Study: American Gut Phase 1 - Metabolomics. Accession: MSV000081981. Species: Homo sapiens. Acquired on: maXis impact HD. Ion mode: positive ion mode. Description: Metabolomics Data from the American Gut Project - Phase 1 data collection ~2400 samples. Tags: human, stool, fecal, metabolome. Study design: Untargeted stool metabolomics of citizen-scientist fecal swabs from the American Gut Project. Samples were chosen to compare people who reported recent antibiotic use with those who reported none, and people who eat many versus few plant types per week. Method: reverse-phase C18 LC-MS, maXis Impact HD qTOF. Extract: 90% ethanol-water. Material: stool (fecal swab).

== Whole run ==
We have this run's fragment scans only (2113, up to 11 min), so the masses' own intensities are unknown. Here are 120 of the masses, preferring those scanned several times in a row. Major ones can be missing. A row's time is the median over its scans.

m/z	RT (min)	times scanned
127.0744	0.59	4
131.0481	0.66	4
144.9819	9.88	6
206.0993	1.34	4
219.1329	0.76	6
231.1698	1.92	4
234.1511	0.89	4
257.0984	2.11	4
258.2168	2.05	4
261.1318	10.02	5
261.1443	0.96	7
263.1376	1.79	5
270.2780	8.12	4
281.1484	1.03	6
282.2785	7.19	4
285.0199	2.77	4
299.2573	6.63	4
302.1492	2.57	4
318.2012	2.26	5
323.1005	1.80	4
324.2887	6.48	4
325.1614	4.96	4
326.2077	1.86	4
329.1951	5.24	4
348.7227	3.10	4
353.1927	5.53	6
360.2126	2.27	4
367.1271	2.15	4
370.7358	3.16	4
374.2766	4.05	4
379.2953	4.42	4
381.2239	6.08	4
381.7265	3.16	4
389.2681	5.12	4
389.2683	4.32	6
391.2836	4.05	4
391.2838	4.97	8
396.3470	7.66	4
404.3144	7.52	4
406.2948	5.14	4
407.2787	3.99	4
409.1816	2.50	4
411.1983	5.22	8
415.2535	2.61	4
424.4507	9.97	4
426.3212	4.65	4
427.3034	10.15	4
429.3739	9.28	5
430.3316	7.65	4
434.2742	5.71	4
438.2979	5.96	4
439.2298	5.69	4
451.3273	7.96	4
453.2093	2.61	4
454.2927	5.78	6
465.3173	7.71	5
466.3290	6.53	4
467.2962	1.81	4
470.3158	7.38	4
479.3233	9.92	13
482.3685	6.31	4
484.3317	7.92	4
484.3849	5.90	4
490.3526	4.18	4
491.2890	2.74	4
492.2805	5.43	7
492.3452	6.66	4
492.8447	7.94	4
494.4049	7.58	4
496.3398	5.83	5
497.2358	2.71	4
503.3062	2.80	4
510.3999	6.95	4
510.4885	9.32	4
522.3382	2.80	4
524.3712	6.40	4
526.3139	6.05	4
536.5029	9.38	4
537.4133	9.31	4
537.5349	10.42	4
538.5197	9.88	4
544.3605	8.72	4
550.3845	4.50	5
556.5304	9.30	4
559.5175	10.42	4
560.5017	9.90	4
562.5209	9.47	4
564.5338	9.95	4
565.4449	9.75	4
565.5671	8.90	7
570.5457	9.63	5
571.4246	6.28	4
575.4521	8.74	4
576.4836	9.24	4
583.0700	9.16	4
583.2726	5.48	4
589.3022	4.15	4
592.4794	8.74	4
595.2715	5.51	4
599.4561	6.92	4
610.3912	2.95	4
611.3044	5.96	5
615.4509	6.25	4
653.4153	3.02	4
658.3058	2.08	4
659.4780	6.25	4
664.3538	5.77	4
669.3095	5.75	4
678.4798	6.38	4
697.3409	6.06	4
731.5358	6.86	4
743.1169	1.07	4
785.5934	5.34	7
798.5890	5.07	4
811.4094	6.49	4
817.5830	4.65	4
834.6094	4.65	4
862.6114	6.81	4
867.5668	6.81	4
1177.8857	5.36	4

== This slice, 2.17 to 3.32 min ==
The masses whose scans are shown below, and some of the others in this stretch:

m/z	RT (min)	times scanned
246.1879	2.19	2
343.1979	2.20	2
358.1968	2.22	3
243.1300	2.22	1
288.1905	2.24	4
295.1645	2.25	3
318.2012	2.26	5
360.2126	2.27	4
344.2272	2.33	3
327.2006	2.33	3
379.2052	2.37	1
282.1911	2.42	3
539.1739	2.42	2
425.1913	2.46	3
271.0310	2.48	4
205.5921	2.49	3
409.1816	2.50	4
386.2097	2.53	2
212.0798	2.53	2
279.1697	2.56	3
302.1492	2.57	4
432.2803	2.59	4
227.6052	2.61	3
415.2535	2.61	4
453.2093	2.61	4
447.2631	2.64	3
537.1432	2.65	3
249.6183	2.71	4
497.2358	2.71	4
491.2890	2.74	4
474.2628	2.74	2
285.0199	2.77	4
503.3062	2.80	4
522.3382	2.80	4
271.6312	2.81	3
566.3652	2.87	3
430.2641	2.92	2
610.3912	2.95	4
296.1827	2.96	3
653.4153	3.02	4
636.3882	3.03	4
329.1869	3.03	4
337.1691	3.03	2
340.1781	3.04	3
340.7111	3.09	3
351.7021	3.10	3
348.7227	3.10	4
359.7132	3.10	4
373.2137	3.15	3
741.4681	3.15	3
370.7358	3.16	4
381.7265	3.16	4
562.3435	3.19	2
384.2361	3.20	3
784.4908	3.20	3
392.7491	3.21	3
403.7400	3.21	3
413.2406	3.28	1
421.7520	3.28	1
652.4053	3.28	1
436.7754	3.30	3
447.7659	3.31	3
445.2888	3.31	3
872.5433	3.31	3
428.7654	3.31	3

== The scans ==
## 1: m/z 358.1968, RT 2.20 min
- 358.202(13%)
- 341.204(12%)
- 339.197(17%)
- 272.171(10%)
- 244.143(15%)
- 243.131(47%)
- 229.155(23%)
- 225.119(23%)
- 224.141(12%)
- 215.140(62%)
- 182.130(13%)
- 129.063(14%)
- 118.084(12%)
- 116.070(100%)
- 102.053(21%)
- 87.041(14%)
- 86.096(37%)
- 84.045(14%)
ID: Ion formula probably C16H28N3O6+. Confidence 0.57.
Possible structures for C16H27N3O6 [M+H]+ (probability): Glu-Leu-Pro, CC(C)CC(NC(=O)C(N)CCC(=O)O)C(=O)N1CCCC1C(=O)O, p=8%; Ile-Glu-Pro, CCC(C)C(N)C(=O)NC(CCC(=O)O)C(=O)N1CCCC1C(=O)O, p=7%; Leu-Glu-Pro, CC(C)CC(N)C(=O)NC(CCC(=O)O)C(=O)N1CCCC1C(=O)O, p=6%; Glu-Ile-Pro, CCC(C)C(NC(=O)C(N)CCC(=O)O)C(=O)N1CCCC1C(=O)O, p=6%; something else, p=73%
Peak formulas, by exact mass: 86.096 C5H12N+; 102.053 C4H8NO2+; 116.070 C5H10NO2+; 229.155 C14H19N3+•; 244.143 C14H18N3O+

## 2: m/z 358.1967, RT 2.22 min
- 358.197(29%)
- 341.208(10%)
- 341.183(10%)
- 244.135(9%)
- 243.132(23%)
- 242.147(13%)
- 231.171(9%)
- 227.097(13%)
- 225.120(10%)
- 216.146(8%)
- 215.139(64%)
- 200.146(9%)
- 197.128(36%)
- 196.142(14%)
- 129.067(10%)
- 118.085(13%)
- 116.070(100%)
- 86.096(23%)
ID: Likely formula C16H27N3O6 ([M+H]+, ion C16H28N3O6+). Confidence 0.99.
Possible structures for C16H27N3O6 [M+H]+ (probability): Glu-Leu-Pro, CC(C)CC(NC(=O)C(N)CCC(=O)O)C(=O)N1CCCC1C(=O)O, p=9%; Glu-Ile-Pro, CCC(C)C(NC(=O)C(N)CCC(=O)O)C(=O)N1CCCC1C(=O)O, p=7%; something else, p=84%
Peak formulas, by exact mass: 86.096 C5H12N+; 116.070 C5H10NO2+; 118.085 C5H12NO2+; 197.128 C10H17N2O2+; 215.139 C10H19N2O3+; 242.147 C11H20N3O3+; 243.132 C11H19N2O4+; 358.197 C16H28N3O6+ precursor

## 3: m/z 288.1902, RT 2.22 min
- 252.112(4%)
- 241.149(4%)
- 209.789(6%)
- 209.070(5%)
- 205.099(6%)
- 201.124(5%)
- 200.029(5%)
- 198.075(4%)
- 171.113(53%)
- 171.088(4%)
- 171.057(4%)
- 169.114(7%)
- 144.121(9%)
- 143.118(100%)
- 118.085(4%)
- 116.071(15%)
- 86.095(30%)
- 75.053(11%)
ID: Ion formula probably C13H26N3O4+. A better scan would help confirm this.

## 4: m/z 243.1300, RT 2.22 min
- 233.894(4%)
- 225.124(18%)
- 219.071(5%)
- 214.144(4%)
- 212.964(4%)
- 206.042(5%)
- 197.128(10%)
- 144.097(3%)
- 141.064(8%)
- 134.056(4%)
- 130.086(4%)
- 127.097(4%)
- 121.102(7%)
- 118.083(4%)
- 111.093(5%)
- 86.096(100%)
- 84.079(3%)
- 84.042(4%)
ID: Low-mass fragments fit 86.096 C5H12N+. Often a marker: 86.096 (leucine or isoleucine immonium); isomers are possible. No confident formula. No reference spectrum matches.

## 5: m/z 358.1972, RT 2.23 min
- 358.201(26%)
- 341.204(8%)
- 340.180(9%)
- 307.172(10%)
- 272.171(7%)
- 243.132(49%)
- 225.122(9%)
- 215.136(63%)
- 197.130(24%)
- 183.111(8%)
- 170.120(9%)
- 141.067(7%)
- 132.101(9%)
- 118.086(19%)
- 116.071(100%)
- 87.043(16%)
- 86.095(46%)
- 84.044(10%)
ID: Likely formula C16H27N3O6 ([M+H]+, ion C16H28N3O6+). Confidence 0.94.
Possible structures for C16H27N3O6 [M+H]+ (probability): Glu-Leu-Pro, CC(C)CC(NC(=O)C(N)CCC(=O)O)C(=O)N1CCCC1C(=O)O, p=26%; Glu-Ile-Pro, CCC(C)C(NC(=O)C(N)CCC(=O)O)C(=O)N1CCCC1C(=O)O, p=12%; something else, p=62%
Peak formulas, by exact mass: 84.044 C4H6NO+; 86.095 C5H12N+; 87.043 C4H7O2+; 116.071 C5H10NO2+; 118.086 C5H12NO2+; 132.101 C6H14NO2+; 183.111 C9H15N2O2+; 197.130 C15H17+; 215.136 C10H19N2O3+; 225.122 C11H17N2O3+; 243.132 C11H19N2O4+

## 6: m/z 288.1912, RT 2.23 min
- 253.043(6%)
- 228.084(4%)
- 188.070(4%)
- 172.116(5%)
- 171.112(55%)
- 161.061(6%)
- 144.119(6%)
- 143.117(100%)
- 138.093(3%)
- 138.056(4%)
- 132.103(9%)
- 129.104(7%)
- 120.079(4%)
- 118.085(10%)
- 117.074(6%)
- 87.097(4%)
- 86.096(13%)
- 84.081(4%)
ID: Ion formula probably C13H26N3O4+. A better scan would help confirm this. Confidence 0.79.
Possible structures for C13H25N3O4 [M+H]+ (probability): Leu-Gly-Val, CC(C)CC(N)C(=O)NCC(=O)NC(C(=O)O)C(C)C, p=11%; Gly-Ile-Val, CCC(C)C(NC(=O)CN)C(=O)NC(C(=O)O)C(C)C, p=9%; Gly-Leu-Val, CC(C)CC(NC(=O)CN)C(=O)NC(C(=O)O)C(C)C, p=8%; Gly-Val-Leu, CC(C)CC(NC(=O)C(NC(=O)CN)C(C)C)C(=O)O, p=3%; something else, p=69%
Peak formulas, by exact mass: 84.081 C5H10N+; 86.096 C5H12N+; 118.085 C5H12NO2+; 120.079 C8H10N+; 143.117 C7H15N2O+; 171.112 C8H15N2O2+

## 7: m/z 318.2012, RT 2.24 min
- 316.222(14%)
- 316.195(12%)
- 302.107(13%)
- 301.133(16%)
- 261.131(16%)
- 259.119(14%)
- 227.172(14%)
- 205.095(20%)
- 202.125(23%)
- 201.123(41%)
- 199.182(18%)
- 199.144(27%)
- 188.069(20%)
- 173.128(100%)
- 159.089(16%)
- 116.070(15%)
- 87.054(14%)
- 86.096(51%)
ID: Likely formula C14H27N3O5 ([M+H]+, ion C14H28N3O5+). A better scan would help confirm this. Confidence 0.77.
Possible structures for C14H27N3O5 [M+H]+ (probability): Ser-Ile-Val, CCC(C)C(NC(=O)C(N)CO)C(=O)NC(C(=O)O)C(C)C, p=26%; Ser-Leu-Val, CC(C)CC(NC(=O)C(N)CO)C(=O)NC(C(=O)O)C(C)C, p=8%; Leu-Ser-Val, CC(C)CC(N)C(=O)NC(CO)C(=O)NC(C(=O)O)C(C)C, p=3%; something else, p=63%
Peak formulas, by exact mass: 86.096 C5H12N+; 87.054 C3H7N2O+; 116.070 C5H10NO2+; 173.128 C8H17N2O2+; 201.123 C9H17N2O3+; 205.095 C11H13N2O2+

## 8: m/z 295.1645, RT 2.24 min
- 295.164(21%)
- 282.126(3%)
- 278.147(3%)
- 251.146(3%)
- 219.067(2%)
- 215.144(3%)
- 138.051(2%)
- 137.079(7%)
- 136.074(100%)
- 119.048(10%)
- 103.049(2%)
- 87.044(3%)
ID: [M+H]+ of C15H22N2O4; a weak lead is H-Tyr-Leu-OH, CC(C)CC(NC(=O)C(N)Cc1ccc(O)cc1)C(=O)O or something close to it. A better scan would help confirm this. Confidence 0.69.
Possible structures for C15H22N2O4 [M+H]+ (probability): H-Tyr-Leu-OH, CC(C)CC(NC(=O)C(N)Cc1ccc(O)cc1)C(=O)O, p=13%; H-Tyr-Ile-OH, CCC(C)C(NC(=O)C(N)Cc1ccc(O)cc1)C(=O)O, p=4%; CCCCC(NC(=O)C(N)Cc1ccc(O)cc1)C(=O)O, p=3%; something else, p=80%
Peak formulas, by exact mass: 119.048 C8H7O+; 136.074 C8H10NO+; 295.164 C15H23N2O4+ precursor

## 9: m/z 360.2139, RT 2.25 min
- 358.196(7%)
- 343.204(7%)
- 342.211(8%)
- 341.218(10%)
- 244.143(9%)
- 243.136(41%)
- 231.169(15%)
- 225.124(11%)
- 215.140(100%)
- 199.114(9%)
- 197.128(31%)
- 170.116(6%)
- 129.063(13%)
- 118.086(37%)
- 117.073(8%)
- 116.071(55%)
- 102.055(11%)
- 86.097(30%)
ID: Likely formula C16H29N3O6 ([M+H]+, ion C16H30N3O6+). Confidence 0.95.
Possible structures for C16H29N3O6 [M+H]+ (probability): Glu-Ile-Val, CCC(C)C(NC(=O)C(N)CCC(=O)O)C(=O)NC(C(=O)O)C(C)C, p=7%; Glu-Leu-Val, CC(C)CC(NC(=O)C(N)CCC(=O)O)C(=O)NC(C(=O)O)C(C)C, p=7%; something else, p=86%
Peak formulas, by exact mass: 86.097 C5H12N+; 102.055 C4H8NO2+; 116.071 C5H10NO2+; 118.086 C5H12NO2+; 170.116 C9H16NO2+; 197.128 C10H17N2O2+; 215.140 C13H17N3+•; 225.124 C14H15N3+•; 231.169 C11H23N2O3+; 243.136 C14H17N3O+•

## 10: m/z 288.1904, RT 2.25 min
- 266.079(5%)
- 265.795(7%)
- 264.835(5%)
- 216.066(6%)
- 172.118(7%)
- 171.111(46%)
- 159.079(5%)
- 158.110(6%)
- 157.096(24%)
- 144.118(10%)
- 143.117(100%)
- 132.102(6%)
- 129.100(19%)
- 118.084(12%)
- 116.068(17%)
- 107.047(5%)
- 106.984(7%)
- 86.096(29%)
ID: Ion formula probably C13H26N3O4+. A better scan would help confirm this. Confidence 0.78.
Possible structures for C13H25N3O4 [M+H]+ (probability): Leu-Gly-Val, CC(C)CC(N)C(=O)NCC(=O)NC(C(=O)O)C(C)C, p=11%; Gly-Ile-Val, CCC(C)C(NC(=O)CN)C(=O)NC(C(=O)O)C(C)C, p=9%; Gly-Leu-Val, CC(C)CC(NC(=O)CN)C(=O)NC(C(=O)O)C(C)C, p=8%; Gly-Val-Leu, CC(C)CC(NC(=O)C(NC(=O)CN)C(C)C)C(=O)O, p=3%; something else, p=69%
Peak formulas, by exact mass: 86.096 C5H12N+; 132.102 C6H14NO2+; 143.117 C7H15N2O+; 157.096 C7H13N2O2+; 159.079 C11H11O+; 171.111 C8H15N2O2+

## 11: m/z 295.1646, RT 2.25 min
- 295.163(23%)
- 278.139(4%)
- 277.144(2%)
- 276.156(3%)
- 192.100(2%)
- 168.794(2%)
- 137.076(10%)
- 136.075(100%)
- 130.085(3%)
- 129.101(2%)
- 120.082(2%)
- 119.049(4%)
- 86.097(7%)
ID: H-Tyr-Leu-OH, CC(C)CC(NC(=O)C(N)Cc1ccc(O)cc1)C(=O)O or a close isomer (C15H22N2O4, [M+H]+). Confidence 0.90.
Possible structures for C15H22N2O4 [M+H]+ (probability): H-Tyr-Leu-OH, CC(C)CC(NC(=O)C(N)Cc1ccc(O)cc1)C(=O)O, p=38%; H-Tyr-Ile-OH, CCC(C)C(NC(=O)C(N)Cc1ccc(O)cc1)C(=O)O, p=9%; something else, p=53%
Peak formulas, by exact mass: 86.097 C5H12N+; 119.049 C8H7O+; 136.075 C8H10NO+; 295.163 C15H23N2O4+ precursor

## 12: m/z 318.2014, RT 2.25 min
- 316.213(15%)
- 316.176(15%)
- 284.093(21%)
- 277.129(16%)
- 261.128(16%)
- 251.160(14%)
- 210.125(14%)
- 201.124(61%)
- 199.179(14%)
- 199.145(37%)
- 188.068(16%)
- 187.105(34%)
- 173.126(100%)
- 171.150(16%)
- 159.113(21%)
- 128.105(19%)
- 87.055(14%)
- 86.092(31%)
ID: Ion formula probably C14H28N3O5+. A better scan would help confirm this.

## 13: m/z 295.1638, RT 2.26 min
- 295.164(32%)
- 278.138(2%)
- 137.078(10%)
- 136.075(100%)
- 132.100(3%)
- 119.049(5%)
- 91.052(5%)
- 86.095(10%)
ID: [M+H]+ of C15H22N2O4; a weak lead is H-Tyr-Leu-OH, CC(C)CC(NC(=O)C(N)Cc1ccc(O)cc1)C(=O)O or something close to it. A better scan would help confirm this. Confidence 0.69.
Possible structures for C15H22N2O4 [M+H]+ (probability): H-Tyr-Leu-OH, CC(C)CC(NC(=O)C(N)Cc1ccc(O)cc1)C(=O)O, p=13%; H-Tyr-Ile-OH, CCC(C)C(NC(=O)C(N)Cc1ccc(O)cc1)C(=O)O, p=4%; CCCCC(NC(=O)C(N)Cc1ccc(O)cc1)C(=O)O, p=3%; something else, p=80%
Peak formulas, by exact mass: 119.049 C8H7O+; 136.075 C8H10NO+; 295.164 C15H23N2O4+ precursor

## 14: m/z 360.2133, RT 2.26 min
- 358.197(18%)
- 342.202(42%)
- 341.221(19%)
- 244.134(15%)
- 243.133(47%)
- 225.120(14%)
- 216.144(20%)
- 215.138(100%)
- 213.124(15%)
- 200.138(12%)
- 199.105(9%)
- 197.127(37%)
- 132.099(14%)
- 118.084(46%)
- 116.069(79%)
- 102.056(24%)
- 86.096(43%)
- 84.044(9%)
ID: Likely formula C16H29N3O6 ([M+H]+, ion C16H30N3O6+). A better scan would help confirm this. Confidence 0.93.
Possible structures for C16H29N3O6 [M+H]+ (probability): Glu-Ile-Val, CCC(C)C(NC(=O)C(N)CCC(=O)O)C(=O)NC(C(=O)O)C(C)C, p=7%; Glu-Leu-Val, CC(C)CC(NC(=O)C(N)CCC(=O)O)C(=O)NC(C(=O)O)C(C)C, p=6%; something else, p=87%
Peak formulas, by exact mass: 84.044 C4H6NO+; 86.096 C5H12N+; 197.127 C10H17N2O2+; 199.105 C9H15N2O3+; 200.138 C9H18N3O2+; 213.124 C13H15N3+•; 215.138 C10H19N2O3+; 243.133 C11H19N2O4+; 342.202 C16H28N3O5+ loss of H2O

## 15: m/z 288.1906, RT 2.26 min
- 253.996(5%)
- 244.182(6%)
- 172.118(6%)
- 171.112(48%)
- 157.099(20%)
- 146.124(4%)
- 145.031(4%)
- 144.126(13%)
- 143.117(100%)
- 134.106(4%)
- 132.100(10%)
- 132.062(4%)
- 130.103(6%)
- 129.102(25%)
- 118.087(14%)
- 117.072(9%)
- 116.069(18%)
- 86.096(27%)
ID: Likely formula C13H25N3O4 ([M+H]+, ion C13H26N3O4+). Confidence 0.95.
Possible structures for C13H25N3O4 [M+H]+ (probability): Gly-Ile-Val, CCC(C)C(NC(=O)CN)C(=O)NC(C(=O)O)C(C)C, p=17%; Gly-Leu-Val, CC(C)CC(NC(=O)CN)C(=O)NC(C(=O)O)C(C)C, p=9%; Gly-Val-Ile, CCC(C)C(NC(=O)C(NC(=O)CN)C(C)C)C(=O)O, p=3%; something else, p=71%
Peak formulas, by exact mass: 86.096 C5H12N+; 116.069 C5H10NO2+; 129.102 C6H13N2O+; 143.117 C7H15N2O+; 157.099 C12H13+; 171.112 C8H15N2O2+

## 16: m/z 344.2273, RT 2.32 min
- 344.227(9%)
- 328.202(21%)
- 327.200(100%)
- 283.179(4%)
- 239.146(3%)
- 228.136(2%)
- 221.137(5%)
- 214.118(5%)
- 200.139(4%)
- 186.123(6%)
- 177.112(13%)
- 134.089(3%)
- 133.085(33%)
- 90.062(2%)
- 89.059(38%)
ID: heptaethylene glycol, OCCOCCOCCOCCOCCOCCOCCO; C14H30O8, [M+NH4]+. No standard was run. Confidence 0.97.
Possible structures for C14H30O8 [M+NH4]+ (probability): heptaethylene glycol, OCCOCCOCCOCCOCCOCCOCCO, p=97%; something else, p=3%
Peak formulas, by exact mass: 89.059 C4H9O2+ (piece *CCOCCO); 133.085 C6H13O3+ (piece *CCOCCOCCO); 177.112 C8H17O4+ (piece *CCOCCOCCOCCO); 327.200 C14H31O8+ loss of NH3; 344.227 C14H34NO8+ precursor

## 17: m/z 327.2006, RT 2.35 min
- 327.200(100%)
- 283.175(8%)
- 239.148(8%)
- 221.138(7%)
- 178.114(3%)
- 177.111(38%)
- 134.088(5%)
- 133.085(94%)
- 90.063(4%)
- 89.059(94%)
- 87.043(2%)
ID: Appears at about the same time as scan 16, and the two masses fit one molecule, C14H30O8, as [M+NH4]+ there and [M+H]+ here. The ion is then C14H31O8+.
Peak formulas, by exact mass: 89.059 C4H9O2+; 133.085 C6H13O3+; 177.111 C8H17O4+; 239.148 C10H23O6+ loss of C4H8O2; 283.175 C12H27O7+ loss of C2H4O; 327.200 C14H31O8+ precursor

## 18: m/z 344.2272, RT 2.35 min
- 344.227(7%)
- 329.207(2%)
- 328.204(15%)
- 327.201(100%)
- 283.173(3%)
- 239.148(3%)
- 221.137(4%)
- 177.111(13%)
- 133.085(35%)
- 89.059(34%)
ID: heptaethylene glycol, OCCOCCOCCOCCOCCOCCOCCO; C14H30O8, [M+NH4]+. No standard was run. Confidence 0.97. Likely class: Organooxygen compounds.
Possible structures for C14H30O8 [M+NH4]+ (probability): heptaethylene glycol, OCCOCCOCCOCCOCCOCCOCCO, p=97%; something else, p=3%
Peak formulas, by exact mass: 89.059 C4H9O2+ (piece *CCOCCO); 133.085 C6H13O3+ (piece *CCOCCOCCO); 177.111 C8H17O4+ (piece *CCOCCOCCOCCO); 327.201 C14H31O8+ loss of NH3; 344.227 C14H34NO8+ precursor

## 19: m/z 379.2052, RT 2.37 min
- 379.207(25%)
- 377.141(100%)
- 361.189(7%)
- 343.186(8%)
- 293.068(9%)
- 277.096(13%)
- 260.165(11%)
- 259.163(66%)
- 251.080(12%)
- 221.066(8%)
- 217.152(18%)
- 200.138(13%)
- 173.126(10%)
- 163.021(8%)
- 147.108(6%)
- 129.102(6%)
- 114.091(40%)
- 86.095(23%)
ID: Neutral losses: C6H10O5 to 217.152. Low-mass fragments fit 129.102 C6H13N2O+, 114.091 C6H12NO+, 86.095 C5H12N+. Often a marker: 86.095 (leucine or isoleucine immonium); isomers are possible. No confident formula. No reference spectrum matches.

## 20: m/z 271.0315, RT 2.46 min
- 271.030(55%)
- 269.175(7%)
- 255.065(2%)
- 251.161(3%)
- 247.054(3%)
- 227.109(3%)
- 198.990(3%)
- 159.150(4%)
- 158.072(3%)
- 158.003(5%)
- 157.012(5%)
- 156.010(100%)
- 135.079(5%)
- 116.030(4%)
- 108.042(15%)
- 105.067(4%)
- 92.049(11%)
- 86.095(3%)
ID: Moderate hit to sulfamethizole, Cc1nnc(NS(=O)(=O)c2ccc(N)cc2)s1; C9H10N4O2S2 as [M+H]+. The formula is firmer than the structure.
Peak formulas, by exact mass: 92.049 C6H6N+; 108.042 C4H4N4+•; 156.010 C6H6NO2S+; 271.030 C9H11N4O2S2+ precursor

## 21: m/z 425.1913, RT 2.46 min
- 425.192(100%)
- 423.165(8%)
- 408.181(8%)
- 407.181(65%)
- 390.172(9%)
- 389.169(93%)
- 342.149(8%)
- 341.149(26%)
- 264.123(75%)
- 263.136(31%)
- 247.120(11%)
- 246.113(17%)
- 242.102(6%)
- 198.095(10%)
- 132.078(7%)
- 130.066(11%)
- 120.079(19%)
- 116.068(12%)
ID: Likely formula C20H28N2O8 ([M+H]+, ion C20H29N2O8+). Confidence 0.93.
Possible structures for C20H28N2O8 [M+H]+ (probability): O=C(CNC(Cc1ccccc1)C(=O)N1CCCC1C(=O)O)C(O)C(O)C(O)CO (in silico), p=11%; O=C(O)C1CCCN1C(=O)C(Cc1ccccc1)NCC1(O)OC(CO)C(O)C1O (in silico), p=4%; something else, p=85%
Peak formulas, by exact mass: 120.079 C8H10N+; 242.102 C11H16NO5+; 246.113 C17H14N2+•; 247.120 C17H15N2+; 263.136 C14H19N2O3+; 264.123 C14H18NO4+; 341.149 C19H21N2O4+; 389.169 C20H25N2O6+ loss of 2 H2O; 407.181 C20H27N2O7+ loss of H2O; 425.192 C20H29N2O8+ precursor

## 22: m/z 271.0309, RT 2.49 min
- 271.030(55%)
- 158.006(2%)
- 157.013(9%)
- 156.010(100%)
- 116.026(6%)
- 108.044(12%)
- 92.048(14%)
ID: sulfamethizole, C9H10N4O2S2, [M+H]+, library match (level 2). SMILES c1cc(S(=O)(=O)Nc2nnc(C)s2)ccc1N.
Peak formulas, by exact mass: 92.048 C6H6N+ (piece *c1ccc(N)cc1); 108.044 C6H6NO+; 116.026 C3H6N3S+; 156.010 C6H6NO2S+ (piece *S(=O)(=O)c1ccc(N)cc1); 271.030 C9H11N4O2S2+ precursor

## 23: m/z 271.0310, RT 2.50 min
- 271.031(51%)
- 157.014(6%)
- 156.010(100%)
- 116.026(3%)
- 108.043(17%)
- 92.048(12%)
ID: Neutral formula C9H10N4O2S2 ([M+H]+); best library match sulfamethizole, SMILES Cc1nnc(NS(=O)(=O)c2ccc(N)cc2)s1.
Peak formulas, by exact mass: 92.048 C6H6N+ (piece *c1ccc(N)cc1); 108.043 C6H6NO+; 116.026 C3H6N3S+; 156.010 C6H6NO2S+ (piece *S(=O)(=O)c1ccc(N)cc1); 271.031 C9H11N4O2S2+ precursor

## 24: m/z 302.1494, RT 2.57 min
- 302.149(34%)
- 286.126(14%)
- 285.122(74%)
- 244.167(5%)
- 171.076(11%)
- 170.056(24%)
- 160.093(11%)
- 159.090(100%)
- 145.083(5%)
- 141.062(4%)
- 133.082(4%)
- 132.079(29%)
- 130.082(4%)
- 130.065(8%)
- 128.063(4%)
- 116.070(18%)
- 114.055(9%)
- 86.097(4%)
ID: Formula C16H19N3O3, ion [M+H]+. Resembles trp-pro (NC(Cc1c[nH]c2ccccc12)C(=O)N1CCCC1C(=O)O) but not peak for peak; possibly an isomer.
Peak formulas, by exact mass: 159.090 C10H11N2+; 285.122 C16H17N2O3+ loss of NH3; 302.149 C16H20N3O3+ precursor

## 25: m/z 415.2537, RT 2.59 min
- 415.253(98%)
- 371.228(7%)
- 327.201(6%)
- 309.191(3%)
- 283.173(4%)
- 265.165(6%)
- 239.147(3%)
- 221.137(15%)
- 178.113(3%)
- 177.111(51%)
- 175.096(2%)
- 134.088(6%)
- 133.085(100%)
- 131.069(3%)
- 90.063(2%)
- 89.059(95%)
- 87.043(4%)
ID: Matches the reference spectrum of Nonaethylene glycol. Formula C18H38O10, ion [M+H]+, structure OCCOCCOCCOCCOCCOCCOCCOCCOCCO.
Peak formulas, by exact mass: 87.043 C4H7O2+; 89.059 C4H9O2+ (piece *CCOCCO); 131.069 C6H11O3+; 133.085 C6H13O3+ (piece *CCOCCOCCO); 175.096 C8H15O4+; 177.111 C8H17O4+ (piece *CCOCCOCCOCCO); 221.137 C10H21O5+ (piece *CCOCCOCCOCCOCCO); 239.147 C10H23O6+ (piece *OCCOCCOCCOCCOCCO); 283.173 C12H27O7+ (piece *OCCOCCOCCOCCOCCOCCO); 309.191 C14H29O7+ (piece *CCOCCOCCOCCOCCOCCOCCO); 415.253 C18H39O10+ precursor

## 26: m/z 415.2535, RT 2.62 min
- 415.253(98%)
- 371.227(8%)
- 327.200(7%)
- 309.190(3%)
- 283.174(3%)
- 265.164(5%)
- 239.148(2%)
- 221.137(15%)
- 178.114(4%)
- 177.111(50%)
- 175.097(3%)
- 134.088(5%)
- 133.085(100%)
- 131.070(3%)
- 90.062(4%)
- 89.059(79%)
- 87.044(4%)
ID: Neutral formula C18H38O10 ([M+H]+); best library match Nonaethylene glycol, SMILES OCCOCCOCCOCCOCCOCCOCCOCCOCCO.
Peak formulas, by exact mass: 87.044 C4H7O2+; 89.059 C4H9O2+ (piece *CCOCCO); 131.070 C6H11O3+; 133.085 C6H13O3+ (piece *CCOCCOCCO); 177.111 C8H17O4+ (piece *CCOCCOCCOCCO); 221.137 C10H21O5+ (piece *CCOCCOCCOCCOCCO); 239.148 C10H23O6+ (piece *OCCOCCOCCOCCOCCO); 265.164 C12H25O6+ (piece *CCOCCOCCOCCOCCOCCO); 283.174 C12H27O7+ (piece *OCCOCCOCCOCCOCCOCCO); 309.190 C14H29O7+ (piece *CCOCCOCCOCCOCCOCCOCCO); 327.200 C14H31O8+ (piece *OCCOCCOCCOCCOCCOCCOCCO); 371.227 C16H35O9+ loss of C2H4O; 415.253 C18H39O10+ precursor

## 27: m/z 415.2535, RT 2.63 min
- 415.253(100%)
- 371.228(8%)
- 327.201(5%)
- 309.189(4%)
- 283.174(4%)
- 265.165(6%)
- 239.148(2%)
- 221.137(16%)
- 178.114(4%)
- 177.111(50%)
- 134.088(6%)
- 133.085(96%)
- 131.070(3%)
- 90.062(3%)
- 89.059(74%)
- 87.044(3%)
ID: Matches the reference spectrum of Nonaethylene glycol. Formula C18H38O10, ion [M+H]+, structure OCCOCCOCCOCCOCCOCCOCCOCCOCCO.
Peak formulas, by exact mass: 87.044 C4H7O2+; 89.059 C4H9O2+ (piece *CCOCCO); 131.070 C6H11O3+; 133.085 C6H13O3+ (piece *CCOCCOCCO); 177.111 C8H17O4+ (piece *CCOCCOCCOCCO); 221.137 C10H21O5+ (piece *CCOCCOCCOCCOCCO); 239.148 C10H23O6+ (piece *OCCOCCOCCOCCOCCO); 283.174 C12H27O7+ (piece *OCCOCCOCCOCCOCCOCCO); 309.189 C14H29O7+ (piece *CCOCCOCCOCCOCCOCCOCCO); 327.201 C14H31O8+ (piece *OCCOCCOCCOCCOCCOCCOCCO); 415.253 C18H39O10+ precursor

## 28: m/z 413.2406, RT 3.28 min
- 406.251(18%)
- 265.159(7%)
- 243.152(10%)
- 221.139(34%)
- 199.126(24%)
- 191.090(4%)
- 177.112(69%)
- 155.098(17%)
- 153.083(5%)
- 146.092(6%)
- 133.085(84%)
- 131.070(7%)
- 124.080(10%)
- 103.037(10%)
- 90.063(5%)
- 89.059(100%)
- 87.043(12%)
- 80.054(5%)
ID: Reads as magnesium adduct ion (MgC15H39N3O6S+). Confidence 0.61.

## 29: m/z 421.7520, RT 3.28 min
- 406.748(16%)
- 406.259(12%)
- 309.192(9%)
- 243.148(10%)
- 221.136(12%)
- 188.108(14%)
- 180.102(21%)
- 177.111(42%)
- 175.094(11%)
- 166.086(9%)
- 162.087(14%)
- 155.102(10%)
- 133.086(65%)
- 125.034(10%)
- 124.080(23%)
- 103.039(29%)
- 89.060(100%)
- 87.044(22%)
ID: Low-mass fragments fit 166.086 C9H12NO2+, 133.086 C6H13O3+, 103.039 C4H7O3+, 89.060 C4H9O2+, 87.044 C4H7O2+. Often a marker: 133.086 (polyethylene glycol unit), 89.060 (polyethylene glycol unit); isomers are possible. No confident formula. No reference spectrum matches.

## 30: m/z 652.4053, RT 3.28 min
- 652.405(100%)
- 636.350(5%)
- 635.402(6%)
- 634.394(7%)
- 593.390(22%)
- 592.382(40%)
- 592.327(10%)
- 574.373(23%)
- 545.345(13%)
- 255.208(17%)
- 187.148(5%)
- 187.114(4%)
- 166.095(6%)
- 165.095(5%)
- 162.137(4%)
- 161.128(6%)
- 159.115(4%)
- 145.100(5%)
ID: Ion formula probably C35H58NO10+. Confidence 0.57.
Peak formulas, by exact mass: 145.100 C11H13+; 159.115 C12H15+; 255.208 C19H27+; 545.345 C32H49O7+; 574.373 C33H52NO7+ loss of C2H6O3; 592.382 C33H54NO8+ loss of C2H4O2; 593.390 C33H55NO8+•; 634.394 C35H56NO9+ loss of H2O; 635.402 C35H57NO9+•; 652.405 C35H58NO10+ precursor

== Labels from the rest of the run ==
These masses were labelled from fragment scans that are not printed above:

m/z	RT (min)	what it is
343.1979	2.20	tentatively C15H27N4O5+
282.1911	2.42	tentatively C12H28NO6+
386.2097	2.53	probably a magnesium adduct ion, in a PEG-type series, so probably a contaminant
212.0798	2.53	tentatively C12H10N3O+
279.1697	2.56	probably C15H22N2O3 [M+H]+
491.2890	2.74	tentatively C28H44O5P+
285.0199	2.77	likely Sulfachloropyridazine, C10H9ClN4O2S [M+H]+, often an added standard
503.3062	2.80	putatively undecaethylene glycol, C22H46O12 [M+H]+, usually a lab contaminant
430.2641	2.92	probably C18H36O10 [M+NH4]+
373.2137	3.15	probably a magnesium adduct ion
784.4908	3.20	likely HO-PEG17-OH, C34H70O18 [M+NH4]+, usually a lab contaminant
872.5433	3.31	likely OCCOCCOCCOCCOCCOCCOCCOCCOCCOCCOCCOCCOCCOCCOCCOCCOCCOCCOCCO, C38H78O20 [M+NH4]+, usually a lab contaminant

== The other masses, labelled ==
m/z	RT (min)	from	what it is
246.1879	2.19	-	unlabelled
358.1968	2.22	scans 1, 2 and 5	probably C16H27N3O6 [M+H]+
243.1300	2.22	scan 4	unlabelled
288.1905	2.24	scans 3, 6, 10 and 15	probably C13H25N3O4 [M+H]+
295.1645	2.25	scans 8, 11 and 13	H-Tyr-Leu-OH or an isomer, C15H22N2O4 [M+H]+
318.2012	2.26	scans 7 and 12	probably C14H27N3O5 [M+H]+
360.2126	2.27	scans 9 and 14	probably C16H29N3O6 [M+H]+
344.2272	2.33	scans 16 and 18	heptaethylene glycol, C14H30O8 [M+NH4]+, usually a lab contaminant
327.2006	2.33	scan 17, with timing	probably [M+H]+ of the molecule that gives 344.2272 (heptaethylene glycol), usually a lab contaminant
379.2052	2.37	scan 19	unlabelled
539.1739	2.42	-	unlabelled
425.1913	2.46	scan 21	probably C20H28N2O8 [M+H]+
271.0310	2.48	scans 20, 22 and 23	putatively sulfamethizole, C9H10N4O2S2 [M+H]+, often an added standard
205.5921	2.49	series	likely a PEG-type polymer or detergent, one of a series with steps of C2H4O
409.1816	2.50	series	likely a PEG-type polymer or detergent, one of a series with steps of C2H4O
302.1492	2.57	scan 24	tentatively trp-pro or an isomer, C16H19N3O3 [M+H]+
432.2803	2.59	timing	probably [M+NH4]+ of the molecule that gives 415.2535 (putatively Nonaethylene glycol), usually a lab contaminant
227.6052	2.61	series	likely a PEG-type polymer or detergent, one of a series with steps of C2H4O
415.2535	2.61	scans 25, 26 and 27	putatively Nonaethylene glycol, C18H38O10 [M+H]+, usually a lab contaminant
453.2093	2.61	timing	probably [M+K]+ of the molecule that gives 415.2535 (putatively Nonaethylene glycol), usually a lab contaminant
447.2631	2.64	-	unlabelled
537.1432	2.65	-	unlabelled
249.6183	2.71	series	likely a PEG-type polymer or detergent, one of a series with steps of C2H4O
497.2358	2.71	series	likely a PEG-type polymer or detergent, one of a series with steps of C2H4O
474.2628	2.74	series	likely a PEG-type polymer or detergent, one of a series with steps of C2H4O
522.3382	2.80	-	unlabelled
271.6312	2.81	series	likely a PEG-type polymer or detergent, one of a series with steps of C2H4O
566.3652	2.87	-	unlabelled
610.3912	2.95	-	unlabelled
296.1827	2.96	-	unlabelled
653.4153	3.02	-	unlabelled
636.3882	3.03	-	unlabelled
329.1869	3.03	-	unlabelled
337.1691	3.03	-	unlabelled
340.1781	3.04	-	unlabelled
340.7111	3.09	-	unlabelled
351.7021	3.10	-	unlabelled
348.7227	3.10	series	likely a PEG-type polymer or detergent, one of a series with steps of C2H4O
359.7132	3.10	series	likely a PEG-type polymer or detergent, one of a series with steps of C2H4O
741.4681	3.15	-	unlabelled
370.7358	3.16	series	likely a PEG-type polymer or detergent, one of a series with steps of C2H4O
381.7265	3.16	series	likely a PEG-type polymer or detergent, one of a series with steps of C2H4O
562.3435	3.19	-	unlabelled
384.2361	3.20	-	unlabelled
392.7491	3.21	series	likely a PEG-type polymer or detergent, one of a series with steps of C2H4O
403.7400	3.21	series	likely a PEG-type polymer or detergent, one of a series with steps of C2H4O
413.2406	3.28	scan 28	probably a magnesium adduct ion
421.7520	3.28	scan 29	unlabelled
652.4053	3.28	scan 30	tentatively C35H58NO10+
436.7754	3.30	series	likely a PEG-type polymer or detergent, one of a series with steps of C2H4O
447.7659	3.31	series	likely a PEG-type polymer or detergent, one of a series with steps of C2H4O
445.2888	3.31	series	likely a PEG-type polymer or detergent, one of a series with steps of C2H4O
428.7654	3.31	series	likely a PEG-type polymer or detergent, one of a series with steps of C2H4O

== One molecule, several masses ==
- At 2.33 min, 2 masses probably come from one molecule, heptaethylene glycol (C14H30O8), usually a lab contaminant: 344.2272 [M+NH4]+ and 327.2006 [M+H]+.
- At 2.61 min, 3 masses probably come from one molecule, putatively Nonaethylene glycol (C18H38O10), usually a lab contaminant: 415.2535 [M+H]+, 432.2803 [M+NH4]+ and 453.2093 [M+K]+.